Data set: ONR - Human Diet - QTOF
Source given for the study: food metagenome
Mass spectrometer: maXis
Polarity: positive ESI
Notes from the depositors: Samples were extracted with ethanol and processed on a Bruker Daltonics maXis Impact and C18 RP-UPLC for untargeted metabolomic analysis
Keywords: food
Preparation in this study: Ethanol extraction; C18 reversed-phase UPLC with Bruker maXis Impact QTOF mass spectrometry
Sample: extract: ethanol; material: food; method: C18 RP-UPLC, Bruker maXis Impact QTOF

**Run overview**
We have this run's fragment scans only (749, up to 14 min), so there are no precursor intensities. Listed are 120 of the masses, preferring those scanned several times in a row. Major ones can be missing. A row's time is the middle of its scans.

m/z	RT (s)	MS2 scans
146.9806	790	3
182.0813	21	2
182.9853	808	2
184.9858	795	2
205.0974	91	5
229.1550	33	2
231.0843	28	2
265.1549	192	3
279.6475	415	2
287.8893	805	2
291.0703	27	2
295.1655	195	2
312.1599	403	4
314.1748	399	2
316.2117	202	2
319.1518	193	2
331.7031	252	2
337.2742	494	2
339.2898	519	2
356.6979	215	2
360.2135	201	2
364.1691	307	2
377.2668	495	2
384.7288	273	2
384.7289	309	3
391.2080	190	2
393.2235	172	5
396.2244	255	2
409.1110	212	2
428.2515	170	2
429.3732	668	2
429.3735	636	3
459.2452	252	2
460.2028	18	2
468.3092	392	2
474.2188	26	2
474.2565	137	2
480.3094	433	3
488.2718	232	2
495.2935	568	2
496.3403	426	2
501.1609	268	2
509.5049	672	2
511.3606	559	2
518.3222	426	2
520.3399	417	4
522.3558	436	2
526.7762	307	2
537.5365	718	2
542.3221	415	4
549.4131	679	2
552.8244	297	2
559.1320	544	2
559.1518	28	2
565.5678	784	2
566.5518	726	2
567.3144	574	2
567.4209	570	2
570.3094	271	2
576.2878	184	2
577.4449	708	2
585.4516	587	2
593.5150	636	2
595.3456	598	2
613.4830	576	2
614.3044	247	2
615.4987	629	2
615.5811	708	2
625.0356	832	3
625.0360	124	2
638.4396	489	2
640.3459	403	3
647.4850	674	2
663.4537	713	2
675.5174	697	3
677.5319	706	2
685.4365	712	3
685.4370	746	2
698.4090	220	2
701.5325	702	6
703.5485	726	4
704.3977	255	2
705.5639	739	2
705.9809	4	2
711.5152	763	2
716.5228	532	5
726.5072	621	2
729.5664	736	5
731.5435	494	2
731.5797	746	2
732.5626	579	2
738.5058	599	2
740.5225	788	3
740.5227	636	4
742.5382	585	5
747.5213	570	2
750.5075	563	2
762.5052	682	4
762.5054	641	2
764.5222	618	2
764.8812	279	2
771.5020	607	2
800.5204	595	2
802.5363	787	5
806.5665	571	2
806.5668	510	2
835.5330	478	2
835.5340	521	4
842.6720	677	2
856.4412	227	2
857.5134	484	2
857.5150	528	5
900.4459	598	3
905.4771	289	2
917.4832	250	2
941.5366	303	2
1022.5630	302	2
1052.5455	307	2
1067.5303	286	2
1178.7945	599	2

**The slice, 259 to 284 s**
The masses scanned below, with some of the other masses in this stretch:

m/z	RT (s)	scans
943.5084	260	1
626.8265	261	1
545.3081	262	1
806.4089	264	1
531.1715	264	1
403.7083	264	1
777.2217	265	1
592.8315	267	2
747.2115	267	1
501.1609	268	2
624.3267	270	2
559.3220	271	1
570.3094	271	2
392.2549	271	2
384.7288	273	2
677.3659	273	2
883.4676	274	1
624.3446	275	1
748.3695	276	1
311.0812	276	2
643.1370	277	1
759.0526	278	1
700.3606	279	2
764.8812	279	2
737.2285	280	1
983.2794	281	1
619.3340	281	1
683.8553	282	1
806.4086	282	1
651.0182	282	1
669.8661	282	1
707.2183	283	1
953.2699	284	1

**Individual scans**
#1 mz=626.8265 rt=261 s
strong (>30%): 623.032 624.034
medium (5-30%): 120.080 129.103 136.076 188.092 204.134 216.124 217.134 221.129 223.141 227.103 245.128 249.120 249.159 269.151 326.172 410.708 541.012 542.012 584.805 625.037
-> By mass alone: 136.076 C8H10NO+, 120.080 C8H10N+. No confident formula. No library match.

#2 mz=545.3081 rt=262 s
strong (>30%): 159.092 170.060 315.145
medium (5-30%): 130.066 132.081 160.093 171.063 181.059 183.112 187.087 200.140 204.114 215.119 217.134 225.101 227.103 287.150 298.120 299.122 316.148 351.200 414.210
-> Likely formula C27H40N6O6 ([M+H]+, ion C27H41N6O6+). (p = 0.88).
Candidates for C27H40N6O6 [M+H]+, with the chance of each:
  CC(C)CC(NC(=O)C(NC(=O)C(CCC(N)=O)NC(=O)C(N)Cc1c[nH]c2ccccc12)C(C)C)C(=O)O (in silico): 0.12
  CCC(C)C(NC(=O)C(NC(=O)C(CCC(N)=O)NC(=O)C(N)Cc1c[nH]c2ccccc12)C(C)C)C(=O)O (in silico): 0.07
  not listed: 0.81
Peaks:
  130.066: C9H8N+
  132.081: C9H10N+
  159.092: C10H11N2+
  170.060: C11H8NO+
  183.112: C9H15N2O2+
  187.087: C11H11N2O+
  200.140: C9H18N3O2+
  204.114: C11H14N3O+
  215.119: C13H15N2O+
  217.134: C13H17N2O+
  227.103: C10H15N2O4+
  298.120: C16H16N3O3+
  315.145: C16H19N4O3+
  351.200: C12H27N6O6+

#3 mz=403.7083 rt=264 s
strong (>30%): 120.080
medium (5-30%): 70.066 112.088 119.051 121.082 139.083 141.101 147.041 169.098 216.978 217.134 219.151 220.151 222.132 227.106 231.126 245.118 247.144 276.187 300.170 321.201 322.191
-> By mass alone: 169.098 C8H13N2O2+, 70.066 C4H8N+. Often a marker: 70.066 (proline immonium); isomers are possible. No confident formula. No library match.

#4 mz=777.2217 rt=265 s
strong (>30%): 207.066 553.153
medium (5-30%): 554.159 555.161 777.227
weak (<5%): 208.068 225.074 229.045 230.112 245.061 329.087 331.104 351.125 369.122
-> Likely formula C34H42O19 ([M+Na]+, ion C34H42NaO19+). (p = 1.00). Likely class: Cinnamic acids and derivatives.
Candidates for C34H42O19 [M+Na]+, with the chance of each:
  1,2-Disinapoylgentiobiose, COc1cc(C=CC(=O)OC2OC(COC3OC(CO)C(O)C(O)C3O)C(O)C(O)C2OC(=O)C=Cc2cc(OC)c(O)c(OC)c2)cc(OC)c1O: 0.21
  Sibiricose A4, COc1cc(C=CC(=O)OC2C(CO)OC(OC3(CO)OC(CO)C(O)C3OC(=O)C=Cc3cc(OC)c(O)c(OC)c3)C(O)C2O)cc(OC)c1O: 0.07
  COc1cc(C=CC(=O)OCC2OC(OCC3OC(OC(=O)C=Cc4cc(OC)c(O)c(OC)c4)C(O)C(O)C3O)C(O)C(O)C2O)cc(OC)c1O: 0.06
  COc1cc(C=CC(=O)OC2OC(COC3OC(CO)C(O)C(O)C3O)C(OC(=O)C=Cc3cc(OC)c(O)c(OC)c3)C(O)C2O)cc(OC)c1O: 0.04
  3',6-Disinapoylsucrose, COc1cc(C=CC(=O)OCC2OC(OC3(CO)OC(CO)C(O)C3OC(=O)C=Cc3cc(OC)c(O)c(OC)c3)C(O)C(O)C2O)cc(OC)c1O: 0.04
  not listed: 0.58
Peaks:
  207.066: C11H11O4+
  329.087: C14H17O9+
  553.153: C23H30NaO14+
  777.227: precursor

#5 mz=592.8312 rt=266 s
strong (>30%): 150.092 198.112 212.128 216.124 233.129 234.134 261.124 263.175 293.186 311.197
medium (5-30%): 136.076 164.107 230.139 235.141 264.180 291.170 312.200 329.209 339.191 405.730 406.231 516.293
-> By mass alone: 164.107 C10H14NO+, 136.076 C8H10NO+. Often a marker: 136.076 (tyrosine immonium); isomers are possible. No confident formula. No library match.

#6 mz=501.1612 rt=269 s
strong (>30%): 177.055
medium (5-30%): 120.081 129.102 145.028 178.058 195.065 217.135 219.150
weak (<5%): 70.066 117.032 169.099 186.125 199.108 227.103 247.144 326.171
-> Precursor loses C12H20O10 to 177.055. By mass alone: 129.102 C6H13N2O+, 120.081 C8H10N+. Often a marker: 120.081 (phenylalanine immonium); isomers are possible. No confident formula. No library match.

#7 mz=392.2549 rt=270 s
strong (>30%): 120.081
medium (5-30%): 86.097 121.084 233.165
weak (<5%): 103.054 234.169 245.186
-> Tentatively Phe-Leu-Ile, CCC(C)C(NC(=O)C(CC(C)C)NC(=O)C(N)Cc1ccccc1)C(=O)O or a related isomer (C21H33N3O4, [M+H]+). (p = 0.53). Likely class: Polypeptides.
Peaks:
  86.097: C5H12N+
  120.081: C8H10N+
  233.165: C14H21N2O+
  245.186: C12H25N2O3+

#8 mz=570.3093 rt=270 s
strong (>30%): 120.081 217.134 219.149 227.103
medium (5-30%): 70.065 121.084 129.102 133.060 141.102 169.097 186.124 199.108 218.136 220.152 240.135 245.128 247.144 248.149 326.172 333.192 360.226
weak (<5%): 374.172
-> By mass alone: 141.102 C7H13N2O+, 129.102 C6H13N2O+, 120.081 C8H10N+, 70.065 C4H8N+. Often a marker: 120.081 (phenylalanine immonium); isomers are possible. No confident formula. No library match.

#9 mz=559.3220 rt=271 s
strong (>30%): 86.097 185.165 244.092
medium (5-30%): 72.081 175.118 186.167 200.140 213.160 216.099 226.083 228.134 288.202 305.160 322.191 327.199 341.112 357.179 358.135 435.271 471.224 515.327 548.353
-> By mass alone: 86.097 C5H12N+, 72.081 C4H10N+. Often a marker: 86.097 (leucine or isoleucine immonium); isomers are possible. No confident formula. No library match.

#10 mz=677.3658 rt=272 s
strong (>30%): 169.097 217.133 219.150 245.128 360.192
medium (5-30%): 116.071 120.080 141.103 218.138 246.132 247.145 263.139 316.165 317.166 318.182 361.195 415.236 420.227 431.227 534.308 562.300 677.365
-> [M+H]+ of C36H48N6O7; probably CC(NC(=O)C(NC(=O)C(N)Cc1ccccc1)C(C)C)C(=O)N1CCCC1C(=O)NC(Cc1ccccc1)C(=O)N1CCCC1C(=O)O or a near isomer. (p = 0.76). Likely class: Polypeptides.
Peaks:
  116.071: C5H10NO2+
  120.080: C8H10N+
  141.103: C7H13N2O+
  169.097: C8H13N2O2+
  217.133: C13H17N2O+
  219.150: C13H19N2O+
  245.128: C14H17N2O2+
  247.145: C14H19N2O2+
  263.139: C14H19N2O3+
  316.165: C15H20N6O2+•
  318.182: C17H24N3O3+
  360.192: C19H26N3O4+
  431.227: C17H31N6O7+
  534.308: C30H40N5O4+
  677.365: precursor

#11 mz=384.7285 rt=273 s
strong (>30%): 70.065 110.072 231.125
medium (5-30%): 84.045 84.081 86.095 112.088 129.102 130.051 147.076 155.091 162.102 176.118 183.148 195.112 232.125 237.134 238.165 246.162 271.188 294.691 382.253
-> By mass alone: 147.076 C5H11N2O3+, 110.072 C5H8N3+, 84.081 C5H10N+, 84.045 C4H6NO+, 70.065 C4H8N+. Often a marker: 110.072 (histidine immonium), 84.081 (lysine or pipecolate immonium), 84.045 (glutamate or glutamine fragment); isomers are possible. No confident formula. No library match.

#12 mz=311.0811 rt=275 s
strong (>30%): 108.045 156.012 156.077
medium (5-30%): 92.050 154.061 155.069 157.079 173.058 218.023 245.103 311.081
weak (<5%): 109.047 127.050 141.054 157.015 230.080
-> [M+H]+ of C12H14N4O4S, probably Sulfadimethoxine, COc1cc(NS(=O)(=O)c2ccc(N)cc2)nc(OC)n1. (p = 0.79). Likely class: Benzene and substituted derivatives.
Candidates for C12H14N4O4S [M+H]+, with the chance of each:
  Sulfadimethoxine, COc1cc(NS(=O)(=O)c2ccc(N)cc2)nc(OC)n1: 0.79
  sulphamoprine, COc1cc(OC)nc(NS(=O)(=O)c2ccc(N)cc2)n1: 0.09
  Sulfadoxine, COc1ncnc(NS(=O)(=O)c2ccc(N)cc2)c1OC: 0.05
  not listed: 0.07
Peaks:
  92.050: C6H6N+ (*c1ccc(N)cc1)
  108.045: C6H6NO+
  154.061: C6H8N3O2+ (*Nc1cc(OC)nc(OC)n1)
  156.012: C6H6NO2S+ (*S(=O)(=O)c1ccc(N)cc1)
  156.077: C6H10N3O2+ (*Nc1cc(OC)nc(OC)n1)
  218.023: C6H8N3O4S+ (*S(=O)(=O)Nc1cc(OC)nc(OC)n1)
  245.103: C12H13N4O2+
  311.081: precursor

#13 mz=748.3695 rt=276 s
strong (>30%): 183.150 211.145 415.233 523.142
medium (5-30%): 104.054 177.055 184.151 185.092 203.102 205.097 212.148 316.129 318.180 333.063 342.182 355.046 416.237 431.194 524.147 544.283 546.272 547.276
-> The ion is C35H54N7O9S+. (p = 0.98).
Peaks:
  104.054: C4H10NS+
  183.150: C10H19N2O+
  185.092: C8H13N2O3+
  203.102: C8H15N2O4+
  205.097: C11H13N2O2+
  211.145: C11H19N2O2+
  318.180: C15H22N6O2+•
  431.194: C21H27N4O6+

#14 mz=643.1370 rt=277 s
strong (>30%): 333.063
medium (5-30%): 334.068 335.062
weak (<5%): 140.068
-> Comes out with scan 12, and together they fit one molecule, C12H14N4O4S, as [M+H]+ there and [2M+Na]+ here. The ion is then C24H28N8NaO8S2+.

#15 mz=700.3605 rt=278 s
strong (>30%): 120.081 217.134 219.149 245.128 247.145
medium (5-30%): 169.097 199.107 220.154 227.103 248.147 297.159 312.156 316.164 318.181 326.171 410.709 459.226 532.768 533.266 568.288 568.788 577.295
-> By mass alone: 169.097 C8H13N2O2+, 120.081 C8H10N+. Often a marker: 120.081 (phenylalanine immonium); isomers are possible. No confident formula. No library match.

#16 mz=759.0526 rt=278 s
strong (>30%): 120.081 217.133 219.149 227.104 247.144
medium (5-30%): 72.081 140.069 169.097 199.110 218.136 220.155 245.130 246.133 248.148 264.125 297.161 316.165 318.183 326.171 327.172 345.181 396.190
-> By mass alone: 120.081 C8H10N+, 72.081 C4H10N+. Often a marker: 120.081 (phenylalanine immonium); isomers are possible. No confident formula. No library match.

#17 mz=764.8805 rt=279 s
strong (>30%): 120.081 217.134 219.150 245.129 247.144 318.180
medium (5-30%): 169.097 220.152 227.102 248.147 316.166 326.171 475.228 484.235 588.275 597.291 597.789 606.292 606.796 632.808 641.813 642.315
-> By mass alone: 169.097 C8H13N2O2+, 120.081 C8H10N+. Often a marker: 120.081 (phenylalanine immonium); isomers are possible. No confident formula. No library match.

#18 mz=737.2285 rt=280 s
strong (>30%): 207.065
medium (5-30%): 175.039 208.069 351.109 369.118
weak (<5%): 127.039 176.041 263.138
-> Likely formula C34H42O19 ([M+H-H2O]+, ion C34H41O18+). (p = 0.95). Likely class: Cinnamic acids and derivatives.
Candidates for C34H42O19 [M+H-H2O]+, with the chance of each:
  1,2-Disinapoylgentiobiose, COc1cc(C=CC(=O)OC2OC(COC3OC(CO)C(O)C(O)C3O)C(O)C(O)C2OC(=O)C=Cc2cc(OC)c(O)c(OC)c2)cc(OC)c1O: 0.06
  3',6-Disinapoylsucrose, COc1cc(C=CC(=O)OCC2OC(OC3(CO)OC(CO)C(O)C3OC(=O)C=Cc3cc(OC)c(O)c(OC)c3)C(O)C(O)C2O)cc(OC)c1O: 0.06
  COc1cc(C=CC(=O)OCC2OC(CO)(OC3OC(CO)C(O)C(OC(=O)C=Cc4cc(OC)c(O)c(OC)c4)C3O)C(O)C2O)cc(OC)c1O: 0.03
  not listed: 0.85
Peaks:
  175.039: C10H7O3+
  207.065: C11H11O4+
  351.109: C17H19O8+
  369.118: C17H21O9+

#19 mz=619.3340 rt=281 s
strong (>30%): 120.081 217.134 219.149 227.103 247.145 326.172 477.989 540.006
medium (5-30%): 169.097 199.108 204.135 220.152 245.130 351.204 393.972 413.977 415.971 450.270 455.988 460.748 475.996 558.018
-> By mass alone: 169.097 C8H13N2O2+, 120.081 C8H10N+. Often a marker: 120.081 (phenylalanine immonium); isomers are possible. No confident formula. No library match.

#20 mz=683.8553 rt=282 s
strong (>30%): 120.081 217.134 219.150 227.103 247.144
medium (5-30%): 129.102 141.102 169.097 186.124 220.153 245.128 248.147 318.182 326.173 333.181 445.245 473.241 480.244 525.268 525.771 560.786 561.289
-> By mass alone: 169.097 C8H13N2O2+, 141.102 C7H13N2O+, 129.102 C6H13N2O+, 120.081 C8H10N+. Often a marker: 120.081 (phenylalanine immonium); isomers are possible. No confident formula. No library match.

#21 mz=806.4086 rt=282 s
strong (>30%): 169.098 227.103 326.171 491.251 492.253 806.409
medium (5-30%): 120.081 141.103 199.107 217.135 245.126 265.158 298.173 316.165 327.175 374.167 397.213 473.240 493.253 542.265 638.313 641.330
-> [M+H]+ of C41H55N7O10; probably CC(N)C(=O)N1CCCC1C(=O)NC(Cc1ccccc1)C(=O)N1CCCC1C(=O)NC(CCC(=O)O)C(=O)NC(C(=O)NC(Cc1ccccc1)C(=O)O)C(C)C or a near isomer. (p = 0.74). Likely class: Carboxylic acids and derivatives.
Peaks:
  120.081: C8H10N+
  141.103: C7H13N2O+
  169.098: C8H13N2O2+
  199.107: C9H15N2O3+
  217.135: C13H17N2O+
  265.158: C17H19N3+•
  298.173: C9H24N5O6+
  316.165: C15H20N6O2+•
  326.171: C15H24N3O5+
  491.251: C24H35N4O7+
  542.265: C32H36N3O5+
  641.330: C32H45N6O8+
  806.409: precursor

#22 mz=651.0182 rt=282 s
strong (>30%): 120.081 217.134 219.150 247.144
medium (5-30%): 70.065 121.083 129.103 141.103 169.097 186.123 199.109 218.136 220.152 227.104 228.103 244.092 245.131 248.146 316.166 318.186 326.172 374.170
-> By mass alone: 169.097 C8H13N2O2+, 120.081 C8H10N+, 70.065 C4H8N+. Often a marker: 120.081 (phenylalanine immonium); isomers are possible. No confident formula. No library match.

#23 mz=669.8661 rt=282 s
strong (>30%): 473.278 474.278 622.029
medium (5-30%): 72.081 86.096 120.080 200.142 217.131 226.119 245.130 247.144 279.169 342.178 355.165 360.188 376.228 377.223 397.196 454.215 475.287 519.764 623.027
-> By mass alone: 86.096 C5H12N+, 72.081 C4H10N+. No confident formula. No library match.

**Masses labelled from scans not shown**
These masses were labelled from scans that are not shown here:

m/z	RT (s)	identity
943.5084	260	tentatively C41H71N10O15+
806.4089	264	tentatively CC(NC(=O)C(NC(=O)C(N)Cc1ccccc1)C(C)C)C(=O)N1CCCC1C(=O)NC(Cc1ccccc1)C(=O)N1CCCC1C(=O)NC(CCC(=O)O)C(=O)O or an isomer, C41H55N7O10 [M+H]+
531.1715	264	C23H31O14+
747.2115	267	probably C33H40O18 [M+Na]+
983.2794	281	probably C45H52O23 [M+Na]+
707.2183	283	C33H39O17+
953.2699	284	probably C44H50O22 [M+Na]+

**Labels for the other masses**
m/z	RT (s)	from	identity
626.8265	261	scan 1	not assigned
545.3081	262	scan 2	probably C27H40N6O6 [M+H]+
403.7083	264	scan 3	not assigned
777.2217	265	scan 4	probably C34H42O19 [M+Na]+
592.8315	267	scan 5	not assigned
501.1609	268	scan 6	not assigned
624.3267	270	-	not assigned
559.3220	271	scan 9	not assigned
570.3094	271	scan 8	not assigned
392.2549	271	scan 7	tentatively Phe-Leu-Ile or an isomer, C21H33N3O4 [M+H]+
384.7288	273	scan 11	not assigned
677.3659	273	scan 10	likely CC(NC(=O)C(NC(=O)C(N)Cc1ccccc1)C(C)C)C(=O)N1CCCC1C(=O)NC(Cc1ccccc1)C(=O)N1CCCC1C(=O)O or an isomer, C36H48N6O7 [M+H]+
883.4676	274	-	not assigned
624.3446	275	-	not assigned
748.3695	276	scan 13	C35H54N7O9S+
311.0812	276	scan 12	likely Sulfadimethoxine, C12H14N4O4S [M+H]+, often an added standard
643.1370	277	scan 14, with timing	probably [2M+Na]+ of the molecule that gives 311.0812 (likely Sulfadimethoxine), often an added standard
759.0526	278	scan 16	not assigned
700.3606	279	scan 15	not assigned
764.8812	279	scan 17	not assigned
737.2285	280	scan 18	probably C34H42O19 [M+H-H2O]+
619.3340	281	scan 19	not assigned
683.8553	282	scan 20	not assigned
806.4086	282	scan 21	likely CC(N)C(=O)N1CCCC1C(=O)NC(Cc1ccccc1)C(=O)N1CCCC1C(=O)NC(CCC(=O)O)C(=O)NC(C(=O)NC(Cc1ccccc1)C(=O)O)C(C)C or an isomer, C41H55N7O10 [M+H]+
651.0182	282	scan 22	not assigned
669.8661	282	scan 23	not assigned

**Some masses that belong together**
- At 276 s, 2 masses probably come from one molecule, likely Sulfadimethoxine (C12H14N4O4S), often an added standard: 311.0812 [M+H]+ and 643.1370 [2M+Na]+.